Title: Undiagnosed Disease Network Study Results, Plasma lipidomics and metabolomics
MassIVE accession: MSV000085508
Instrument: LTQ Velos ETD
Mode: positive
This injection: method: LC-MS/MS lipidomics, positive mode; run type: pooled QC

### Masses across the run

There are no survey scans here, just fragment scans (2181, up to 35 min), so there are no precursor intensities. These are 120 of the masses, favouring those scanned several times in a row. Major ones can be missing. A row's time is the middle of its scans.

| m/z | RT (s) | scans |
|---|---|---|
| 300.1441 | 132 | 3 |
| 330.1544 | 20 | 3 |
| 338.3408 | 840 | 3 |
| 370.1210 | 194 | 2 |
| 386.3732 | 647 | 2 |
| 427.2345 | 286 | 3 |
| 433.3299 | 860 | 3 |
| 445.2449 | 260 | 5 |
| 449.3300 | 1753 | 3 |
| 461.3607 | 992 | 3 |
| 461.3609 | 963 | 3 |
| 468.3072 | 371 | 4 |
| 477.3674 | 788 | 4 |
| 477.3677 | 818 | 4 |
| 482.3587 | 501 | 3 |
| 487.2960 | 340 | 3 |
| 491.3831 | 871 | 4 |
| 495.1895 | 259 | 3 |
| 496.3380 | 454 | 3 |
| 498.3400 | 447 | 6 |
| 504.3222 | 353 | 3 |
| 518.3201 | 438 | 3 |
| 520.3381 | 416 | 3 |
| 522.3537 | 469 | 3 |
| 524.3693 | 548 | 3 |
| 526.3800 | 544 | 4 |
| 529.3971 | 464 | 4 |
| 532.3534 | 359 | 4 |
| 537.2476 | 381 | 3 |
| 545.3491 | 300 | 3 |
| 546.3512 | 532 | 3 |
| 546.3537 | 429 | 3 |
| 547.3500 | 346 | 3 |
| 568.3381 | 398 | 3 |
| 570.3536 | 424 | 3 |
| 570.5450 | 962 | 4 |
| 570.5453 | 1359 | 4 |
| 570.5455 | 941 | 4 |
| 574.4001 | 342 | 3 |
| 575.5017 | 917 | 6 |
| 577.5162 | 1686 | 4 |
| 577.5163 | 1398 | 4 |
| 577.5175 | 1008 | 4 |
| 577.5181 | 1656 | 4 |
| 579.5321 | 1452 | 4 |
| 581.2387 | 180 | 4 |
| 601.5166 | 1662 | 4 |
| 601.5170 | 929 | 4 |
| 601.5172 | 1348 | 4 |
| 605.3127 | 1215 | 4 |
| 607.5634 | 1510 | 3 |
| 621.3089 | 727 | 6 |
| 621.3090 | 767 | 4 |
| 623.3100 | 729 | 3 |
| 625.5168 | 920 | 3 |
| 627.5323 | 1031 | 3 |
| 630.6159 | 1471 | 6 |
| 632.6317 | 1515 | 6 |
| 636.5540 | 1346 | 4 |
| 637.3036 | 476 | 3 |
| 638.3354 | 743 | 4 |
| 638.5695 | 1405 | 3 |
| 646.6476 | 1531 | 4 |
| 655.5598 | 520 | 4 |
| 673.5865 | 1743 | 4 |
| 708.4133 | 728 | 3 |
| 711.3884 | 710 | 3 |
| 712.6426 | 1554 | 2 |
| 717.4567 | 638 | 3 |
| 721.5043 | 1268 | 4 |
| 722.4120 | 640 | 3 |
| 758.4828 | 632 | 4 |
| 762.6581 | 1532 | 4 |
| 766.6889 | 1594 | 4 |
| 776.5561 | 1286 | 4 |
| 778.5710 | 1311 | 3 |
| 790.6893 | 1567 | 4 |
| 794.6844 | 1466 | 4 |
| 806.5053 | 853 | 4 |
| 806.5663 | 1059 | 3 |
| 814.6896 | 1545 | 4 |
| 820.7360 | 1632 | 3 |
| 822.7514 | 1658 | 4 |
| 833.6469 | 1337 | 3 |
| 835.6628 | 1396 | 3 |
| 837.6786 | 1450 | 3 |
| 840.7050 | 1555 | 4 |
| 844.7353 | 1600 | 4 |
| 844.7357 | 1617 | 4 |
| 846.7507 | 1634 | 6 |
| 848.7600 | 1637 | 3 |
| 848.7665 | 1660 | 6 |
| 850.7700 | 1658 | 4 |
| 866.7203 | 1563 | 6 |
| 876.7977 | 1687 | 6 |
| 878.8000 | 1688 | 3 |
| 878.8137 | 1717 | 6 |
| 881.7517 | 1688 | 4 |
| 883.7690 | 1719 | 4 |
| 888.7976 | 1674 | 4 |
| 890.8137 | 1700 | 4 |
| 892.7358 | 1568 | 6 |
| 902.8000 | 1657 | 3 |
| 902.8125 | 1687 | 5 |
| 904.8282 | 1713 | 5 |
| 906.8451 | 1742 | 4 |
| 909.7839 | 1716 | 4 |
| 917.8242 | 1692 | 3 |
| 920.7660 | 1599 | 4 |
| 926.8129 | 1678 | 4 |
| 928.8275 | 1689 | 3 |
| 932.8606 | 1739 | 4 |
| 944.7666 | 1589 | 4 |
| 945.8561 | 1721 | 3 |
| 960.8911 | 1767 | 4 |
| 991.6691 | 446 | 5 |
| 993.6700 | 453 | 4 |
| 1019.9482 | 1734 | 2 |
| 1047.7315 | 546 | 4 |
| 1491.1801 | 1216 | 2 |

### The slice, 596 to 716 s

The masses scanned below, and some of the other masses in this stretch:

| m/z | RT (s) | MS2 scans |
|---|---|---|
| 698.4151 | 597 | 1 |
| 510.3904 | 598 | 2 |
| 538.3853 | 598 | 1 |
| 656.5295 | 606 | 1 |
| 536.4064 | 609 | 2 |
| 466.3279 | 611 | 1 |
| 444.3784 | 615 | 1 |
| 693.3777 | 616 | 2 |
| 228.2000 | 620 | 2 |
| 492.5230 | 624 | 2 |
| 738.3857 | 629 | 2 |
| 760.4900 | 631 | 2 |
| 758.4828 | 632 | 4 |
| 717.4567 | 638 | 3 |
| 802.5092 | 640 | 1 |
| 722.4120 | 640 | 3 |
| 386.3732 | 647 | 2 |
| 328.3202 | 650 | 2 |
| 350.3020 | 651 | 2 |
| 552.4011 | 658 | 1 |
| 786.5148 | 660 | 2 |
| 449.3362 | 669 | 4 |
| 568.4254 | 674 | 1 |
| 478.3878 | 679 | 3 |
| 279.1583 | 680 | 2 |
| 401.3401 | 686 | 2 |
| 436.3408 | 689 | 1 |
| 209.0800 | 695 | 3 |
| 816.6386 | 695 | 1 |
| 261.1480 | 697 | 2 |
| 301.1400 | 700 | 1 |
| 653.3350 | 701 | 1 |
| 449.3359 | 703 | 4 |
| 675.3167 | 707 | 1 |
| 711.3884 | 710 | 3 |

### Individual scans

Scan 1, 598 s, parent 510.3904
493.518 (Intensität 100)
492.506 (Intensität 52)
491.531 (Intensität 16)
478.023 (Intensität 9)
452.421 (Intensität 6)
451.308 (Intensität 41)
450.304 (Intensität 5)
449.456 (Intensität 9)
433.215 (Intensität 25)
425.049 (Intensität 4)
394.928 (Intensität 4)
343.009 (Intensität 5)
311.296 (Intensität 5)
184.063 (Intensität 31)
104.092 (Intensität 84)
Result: Ion formula probably C26H57NO6P+. A better scan would help confirm this.

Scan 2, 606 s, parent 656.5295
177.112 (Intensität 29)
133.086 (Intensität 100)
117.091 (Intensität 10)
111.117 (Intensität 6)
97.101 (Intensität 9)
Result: [M+NH4]+ of C34H70O10; a weak lead is CCCCCCCCCCCCCCCCOCCOCCOCCOCCOCCOCCOCCOCCOCCO or something close to it. Confidence 0.63. Class: Organooxygen compounds.
Peak assignments:
  117.091: C6H13O2+
  111.117: C8H15+
  97.101: C7H13+

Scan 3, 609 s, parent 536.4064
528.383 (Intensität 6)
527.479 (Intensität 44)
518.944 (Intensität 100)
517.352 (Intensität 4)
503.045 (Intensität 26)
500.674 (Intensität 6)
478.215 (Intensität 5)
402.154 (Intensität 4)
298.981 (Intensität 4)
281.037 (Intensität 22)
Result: Ion formula C28H59NO6P+; adduct and structure open. A better scan would help confirm this. Much of the strong signal is not assigned to this ion.

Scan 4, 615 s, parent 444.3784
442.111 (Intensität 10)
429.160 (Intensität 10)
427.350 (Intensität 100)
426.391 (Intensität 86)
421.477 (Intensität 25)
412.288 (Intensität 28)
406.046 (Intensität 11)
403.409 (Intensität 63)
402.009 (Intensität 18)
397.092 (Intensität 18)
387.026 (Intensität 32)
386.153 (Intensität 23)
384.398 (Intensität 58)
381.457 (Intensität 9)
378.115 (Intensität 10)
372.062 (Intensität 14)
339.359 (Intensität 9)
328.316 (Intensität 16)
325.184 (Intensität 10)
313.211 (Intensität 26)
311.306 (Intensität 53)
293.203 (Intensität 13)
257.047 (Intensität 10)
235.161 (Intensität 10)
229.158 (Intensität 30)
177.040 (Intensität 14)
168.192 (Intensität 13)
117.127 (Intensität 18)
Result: Ion formula probably C24H50N3O4+.

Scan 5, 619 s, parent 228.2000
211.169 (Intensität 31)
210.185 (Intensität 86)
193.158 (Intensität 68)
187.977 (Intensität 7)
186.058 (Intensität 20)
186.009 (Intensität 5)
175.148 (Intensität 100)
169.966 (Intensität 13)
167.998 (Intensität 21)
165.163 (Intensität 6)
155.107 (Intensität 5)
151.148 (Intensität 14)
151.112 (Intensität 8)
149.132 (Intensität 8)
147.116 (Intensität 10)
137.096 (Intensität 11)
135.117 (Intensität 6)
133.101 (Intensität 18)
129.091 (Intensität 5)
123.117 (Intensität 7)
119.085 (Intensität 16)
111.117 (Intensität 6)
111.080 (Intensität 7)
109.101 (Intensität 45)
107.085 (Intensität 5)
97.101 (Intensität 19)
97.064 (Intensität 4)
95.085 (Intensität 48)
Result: Unassigned.

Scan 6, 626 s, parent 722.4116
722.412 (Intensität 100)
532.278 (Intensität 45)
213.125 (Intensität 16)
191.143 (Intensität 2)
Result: [M+Na]+ of C42H57N3O6; best candidate, uncertain: Antioxidant TH-1790, Cc1cc(C(C)(C)C)c(O)c(C)c1Cn1c(=O)n(Cc2c(C)cc(C(C)(C)C)c(O)c2C)c(=O)n(Cc2c(C)cc(C(C)(C)C)c(O)c2C)c1=O. Confidence 0.57.
Peak assignments:
  722.412: C42H57N3NaO6+ precursor
  213.125: C13H18NaO+
  191.143: C13H19O+
Candidates for C42H57N3O6 [M+Na]+, with the chance of each:
  Antioxidant TH-1790, Cc1cc(C(C)(C)C)c(O)c(C)c1Cn1c(=O)n(Cc2c(C)cc(C(C)(C)C)c(O)c2C)c(=O)n(Cc2c(C)cc(C(C)(C)C)c(O)c2C)c1=O (57%)
  CCc1cc(Cn2c(=O)n(Cc3cc(CC)c(O)c(C(C)(C)C)c3)c(=O)n(Cc3cc(CC)c(O)c(C(C)(C)C)c3)c2=O)cc(C(C)(C)C)c1O (4%)
  CC(C)c1cc(Cn2c(=O)n(Cc3cc(C(C)C)c(O)c(C(C)C)c3)c(=O)n(Cc3cc(C(C)C)c(O)c(C(C)C)c3)c2=O)cc(C(C)C)c1O (4%)
  something else (35%)

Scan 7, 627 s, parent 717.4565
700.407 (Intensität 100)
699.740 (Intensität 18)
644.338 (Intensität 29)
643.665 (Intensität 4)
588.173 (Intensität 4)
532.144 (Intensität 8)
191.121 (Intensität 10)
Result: Elutes with scan 6, and together they fit one molecule, C42H57N3O6, as [M+Na]+ there and [M+NH4]+ here. So this ion is probably C42H61N4O6+.

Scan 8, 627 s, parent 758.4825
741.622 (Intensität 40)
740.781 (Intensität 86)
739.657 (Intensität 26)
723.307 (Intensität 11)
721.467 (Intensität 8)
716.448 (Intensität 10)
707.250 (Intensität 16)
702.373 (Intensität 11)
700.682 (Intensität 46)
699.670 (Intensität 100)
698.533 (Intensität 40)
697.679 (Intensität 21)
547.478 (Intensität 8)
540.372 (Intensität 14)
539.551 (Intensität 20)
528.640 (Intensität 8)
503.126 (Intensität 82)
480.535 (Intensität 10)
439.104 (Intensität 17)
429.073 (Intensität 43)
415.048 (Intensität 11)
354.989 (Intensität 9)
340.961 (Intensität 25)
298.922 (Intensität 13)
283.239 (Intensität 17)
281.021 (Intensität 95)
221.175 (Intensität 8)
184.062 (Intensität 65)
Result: Ion formula probably C44H64N5O6+. Another ion of the same compound would help confirm this.

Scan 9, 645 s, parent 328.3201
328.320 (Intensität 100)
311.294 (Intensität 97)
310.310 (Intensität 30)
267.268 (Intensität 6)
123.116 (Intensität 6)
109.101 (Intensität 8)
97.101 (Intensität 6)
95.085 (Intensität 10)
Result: [M+H]+ of C20H41NO2; probably NAE 18:0, CCCCCCCCCCCCCCCCCC(=O)NCCO or a near isomer. Confidence 0.70. Class: Organonitrogen compounds.
Peak assignments:
  328.320: C20H42NO2+ precursor
  311.294: C20H39O2+ loss of NH3
  310.310: C20H40NO+ loss of H2O
  267.268: C18H35O+ loss of C2H7NO
  123.116: C9H15+
  109.101: C8H13+
  97.101: C7H13+
  95.085: C7H11+

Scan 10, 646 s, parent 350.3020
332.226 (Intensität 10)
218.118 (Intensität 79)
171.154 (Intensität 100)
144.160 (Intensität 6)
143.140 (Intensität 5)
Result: Elutes with scan 9, and the two masses fit one molecule, C20H41NO2, as [M+H]+ there and [M+Na]+ here. So this ion is probably C20H41NNaO2+.

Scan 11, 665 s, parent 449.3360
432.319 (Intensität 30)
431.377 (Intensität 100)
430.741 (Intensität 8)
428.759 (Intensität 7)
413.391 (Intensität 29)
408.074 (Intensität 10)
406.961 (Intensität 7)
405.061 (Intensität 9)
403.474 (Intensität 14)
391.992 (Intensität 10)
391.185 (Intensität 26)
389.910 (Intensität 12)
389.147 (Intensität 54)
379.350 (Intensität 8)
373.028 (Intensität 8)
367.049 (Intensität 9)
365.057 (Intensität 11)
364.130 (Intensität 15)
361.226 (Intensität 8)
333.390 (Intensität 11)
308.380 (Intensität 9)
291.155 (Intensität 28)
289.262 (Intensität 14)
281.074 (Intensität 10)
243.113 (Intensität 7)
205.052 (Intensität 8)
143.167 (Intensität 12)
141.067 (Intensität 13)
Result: Ion formula probably C26H45N2O4+. A better scan would help confirm this. Much of the strong signal is not assigned to this ion.

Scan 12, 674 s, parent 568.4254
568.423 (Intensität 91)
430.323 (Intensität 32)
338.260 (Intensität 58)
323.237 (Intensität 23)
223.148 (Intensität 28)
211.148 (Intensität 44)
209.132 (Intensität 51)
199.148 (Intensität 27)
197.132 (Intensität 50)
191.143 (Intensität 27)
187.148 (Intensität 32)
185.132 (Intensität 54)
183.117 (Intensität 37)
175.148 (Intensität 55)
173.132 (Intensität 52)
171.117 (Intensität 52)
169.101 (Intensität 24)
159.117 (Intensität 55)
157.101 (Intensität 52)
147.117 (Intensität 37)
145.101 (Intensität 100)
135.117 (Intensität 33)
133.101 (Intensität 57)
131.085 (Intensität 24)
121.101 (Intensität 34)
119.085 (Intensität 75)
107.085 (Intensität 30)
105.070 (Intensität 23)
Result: By mass alone: 173.132 C13H17+, 171.117 C13H15+, 169.101 C13H13+, 159.117 C12H15+, 157.101 C12H13+, 147.117 C11H15+, 145.101 C11H13+, 135.117 C10H15+, 133.101 C10H13+, 131.085 C10H11+, 121.101 C9H13+, 119.085 C9H11+, 107.085 C8H11+, 105.070 C8H9+. Tentative formulas, best first: C36H59NO2P+, score 0.18.

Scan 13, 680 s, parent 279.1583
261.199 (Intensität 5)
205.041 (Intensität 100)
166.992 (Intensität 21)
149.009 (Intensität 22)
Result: Ion formula C16H23O4+; adduct and structure open. A better scan would help confirm this. Much of the strong signal is not assigned to this ion.

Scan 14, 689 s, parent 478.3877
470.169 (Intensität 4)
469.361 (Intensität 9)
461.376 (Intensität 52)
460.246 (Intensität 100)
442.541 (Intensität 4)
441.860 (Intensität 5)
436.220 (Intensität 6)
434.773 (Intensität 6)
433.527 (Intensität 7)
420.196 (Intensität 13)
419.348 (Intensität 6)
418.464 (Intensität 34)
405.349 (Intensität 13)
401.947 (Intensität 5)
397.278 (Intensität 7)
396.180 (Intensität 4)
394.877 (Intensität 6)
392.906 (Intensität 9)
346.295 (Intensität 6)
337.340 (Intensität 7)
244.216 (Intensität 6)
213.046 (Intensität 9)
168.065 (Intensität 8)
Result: Ion formula probably C29H52NO4+. A better scan would help confirm this. Much of the strong signal is not assigned to this ion.

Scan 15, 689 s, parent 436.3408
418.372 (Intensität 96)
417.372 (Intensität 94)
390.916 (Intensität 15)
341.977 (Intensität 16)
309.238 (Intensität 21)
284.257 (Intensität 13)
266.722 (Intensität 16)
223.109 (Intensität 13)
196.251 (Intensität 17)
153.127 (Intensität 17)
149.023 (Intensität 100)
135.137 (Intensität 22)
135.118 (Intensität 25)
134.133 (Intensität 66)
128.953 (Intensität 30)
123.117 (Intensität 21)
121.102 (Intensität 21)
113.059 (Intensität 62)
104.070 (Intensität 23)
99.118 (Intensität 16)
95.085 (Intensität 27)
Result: Ion formula probably C26H46NO4+. A better scan would help confirm this.

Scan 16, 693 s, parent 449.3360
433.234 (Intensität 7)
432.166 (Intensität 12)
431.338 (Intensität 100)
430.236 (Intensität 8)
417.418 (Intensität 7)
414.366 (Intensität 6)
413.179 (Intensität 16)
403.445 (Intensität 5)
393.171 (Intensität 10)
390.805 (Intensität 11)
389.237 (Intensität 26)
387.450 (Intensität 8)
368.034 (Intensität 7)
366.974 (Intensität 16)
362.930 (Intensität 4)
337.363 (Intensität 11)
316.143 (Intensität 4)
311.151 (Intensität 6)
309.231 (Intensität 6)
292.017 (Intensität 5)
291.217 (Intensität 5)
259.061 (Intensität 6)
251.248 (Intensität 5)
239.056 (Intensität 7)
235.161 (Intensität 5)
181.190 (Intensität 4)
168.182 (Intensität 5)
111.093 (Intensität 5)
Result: Ion formula probably C26H45N2O4+. A better scan would help confirm this. Much of the strong signal is not assigned to this ion.

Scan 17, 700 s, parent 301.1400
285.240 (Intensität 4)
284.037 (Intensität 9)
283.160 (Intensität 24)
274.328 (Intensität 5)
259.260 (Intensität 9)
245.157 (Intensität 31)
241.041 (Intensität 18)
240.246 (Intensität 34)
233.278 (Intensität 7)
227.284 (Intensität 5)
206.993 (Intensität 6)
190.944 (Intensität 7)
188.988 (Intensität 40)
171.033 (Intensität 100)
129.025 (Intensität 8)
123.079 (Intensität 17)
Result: Ion formula probably C16H22NaO4+. A better scan would help confirm this.

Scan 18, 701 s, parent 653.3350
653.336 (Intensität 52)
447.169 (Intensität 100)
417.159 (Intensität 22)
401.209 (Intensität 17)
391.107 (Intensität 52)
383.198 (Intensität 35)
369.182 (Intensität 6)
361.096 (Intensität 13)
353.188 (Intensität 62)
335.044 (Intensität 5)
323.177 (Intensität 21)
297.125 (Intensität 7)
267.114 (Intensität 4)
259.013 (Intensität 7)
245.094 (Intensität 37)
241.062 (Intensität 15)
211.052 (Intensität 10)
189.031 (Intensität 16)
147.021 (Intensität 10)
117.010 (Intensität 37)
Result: Ion formula probably C34H55O8P2+. Confidence 0.57.
Peak assignments:
  653.336: C34H55O8P2+ precursor
  447.169: C20H33O7P2+
  417.159: C19H31O6P2+
  391.107: C16H25O7P2+
  383.198: C20H32O5P+
  369.182: C19H30O5P+
  361.096: C15H23O6P2+
  353.188: C19H30O4P+
  335.044: C12H17O7P2+
  323.177: C18H28O3P+
  297.125: C15H22O4P+
  267.114: C14H20O3P+
  259.013: C6H13O7P2+
  245.094: C11H18O4P+
  241.062: C11H14O4P+
  211.052: C10H12O3P+
  189.031: C7H10O4P+
  147.021: C5H8O3P+

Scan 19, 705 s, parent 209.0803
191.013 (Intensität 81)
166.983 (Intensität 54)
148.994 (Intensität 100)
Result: Ion formula probably C11H13O4+. A better scan would help confirm this. Much of the strong signal is not assigned to this ion.

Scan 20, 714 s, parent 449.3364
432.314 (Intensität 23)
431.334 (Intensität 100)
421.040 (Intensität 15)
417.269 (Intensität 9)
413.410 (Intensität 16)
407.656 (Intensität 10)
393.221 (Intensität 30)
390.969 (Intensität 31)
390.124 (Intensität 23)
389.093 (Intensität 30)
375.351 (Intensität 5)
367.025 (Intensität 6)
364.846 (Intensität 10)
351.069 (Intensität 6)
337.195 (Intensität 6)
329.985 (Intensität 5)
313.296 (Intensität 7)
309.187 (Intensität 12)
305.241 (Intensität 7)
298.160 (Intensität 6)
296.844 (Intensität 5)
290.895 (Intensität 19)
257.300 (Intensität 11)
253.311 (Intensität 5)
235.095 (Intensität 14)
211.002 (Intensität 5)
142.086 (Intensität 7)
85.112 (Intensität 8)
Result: Ion formula probably C26H45N2O4+. Much of the strong signal is not assigned to this ion.

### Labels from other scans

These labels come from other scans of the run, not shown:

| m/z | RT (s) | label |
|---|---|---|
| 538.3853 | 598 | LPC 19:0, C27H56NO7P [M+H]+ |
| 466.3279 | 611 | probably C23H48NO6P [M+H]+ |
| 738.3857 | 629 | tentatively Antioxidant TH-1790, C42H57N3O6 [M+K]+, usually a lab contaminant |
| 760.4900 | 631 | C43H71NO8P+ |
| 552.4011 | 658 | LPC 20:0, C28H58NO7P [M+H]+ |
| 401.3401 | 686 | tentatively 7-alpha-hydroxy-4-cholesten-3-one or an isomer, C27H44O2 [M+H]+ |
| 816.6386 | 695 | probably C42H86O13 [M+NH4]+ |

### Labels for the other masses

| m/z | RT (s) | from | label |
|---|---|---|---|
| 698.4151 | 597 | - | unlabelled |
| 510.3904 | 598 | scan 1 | tentatively C26H57NO6P+ |
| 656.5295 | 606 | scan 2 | tentatively CCCCCCCCCCCCCCCCOCCOCCOCCOCCOCCOCCOCCOCCOCCO or an isomer, C34H70O10 [M+NH4]+, usually a lab contaminant |
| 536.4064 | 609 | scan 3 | probably C28H59NO6P+ (the spectrum may be mixed) |
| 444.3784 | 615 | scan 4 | tentatively C24H50N3O4+ |
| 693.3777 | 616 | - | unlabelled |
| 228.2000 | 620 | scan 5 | unlabelled |
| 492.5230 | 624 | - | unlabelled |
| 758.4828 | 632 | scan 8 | tentatively C44H64N5O6+ |
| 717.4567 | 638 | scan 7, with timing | probably [M+NH4]+ of the molecule that gives 722.4120 (tentatively Antioxidant TH-1790), usually a lab contaminant |
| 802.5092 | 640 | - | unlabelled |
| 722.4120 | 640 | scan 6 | tentatively Antioxidant TH-1790, C42H57N3O6 [M+Na]+, usually a lab contaminant |
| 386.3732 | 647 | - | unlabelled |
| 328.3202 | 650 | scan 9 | likely NAE 18:0 or an isomer, C20H41NO2 [M+H]+ |
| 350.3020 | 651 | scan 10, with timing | probably [M+Na]+ of the molecule that gives 328.3202 (likely NAE 18:0 or an isomer) |
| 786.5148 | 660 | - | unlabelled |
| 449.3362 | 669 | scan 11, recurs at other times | tentatively C26H45N2O4+ (the spectrum may be mixed) (perhaps background, or a peak's tail) |
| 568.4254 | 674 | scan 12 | unlabelled |
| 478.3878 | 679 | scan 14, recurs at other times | tentatively C29H52NO4+ (the spectrum may be mixed) (perhaps background, or a peak's tail) |
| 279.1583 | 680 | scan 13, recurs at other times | probably C16H23O4+ (the spectrum may be mixed) (perhaps background, or a peak's tail) |
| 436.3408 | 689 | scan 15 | tentatively C26H46NO4+ |
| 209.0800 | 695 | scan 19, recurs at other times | tentatively C11H13O4+ (the spectrum may be mixed) (perhaps background, or a peak's tail) |
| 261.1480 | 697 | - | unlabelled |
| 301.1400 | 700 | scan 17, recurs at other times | tentatively C16H22NaO4+ (perhaps background, or a peak's tail) |
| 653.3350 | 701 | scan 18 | tentatively C34H55O8P2+ |
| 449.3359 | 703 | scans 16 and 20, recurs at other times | tentatively C26H45N2O4+ (the spectrum may be mixed) (perhaps background, or a peak's tail) |
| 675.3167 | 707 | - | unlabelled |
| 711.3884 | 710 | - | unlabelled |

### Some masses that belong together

- At 640 s, 2 masses probably come from one molecule, tentatively Antioxidant TH-1790 (C42H57N3O6), usually a lab contaminant: 722.4120 [M+Na]+ and 717.4567 [M+NH4]+.
- At 650 s, 2 masses probably come from one molecule, likely NAE 18:0 or an isomer (C20H41NO2): 328.3202 [M+H]+ and 350.3020 [M+Na]+.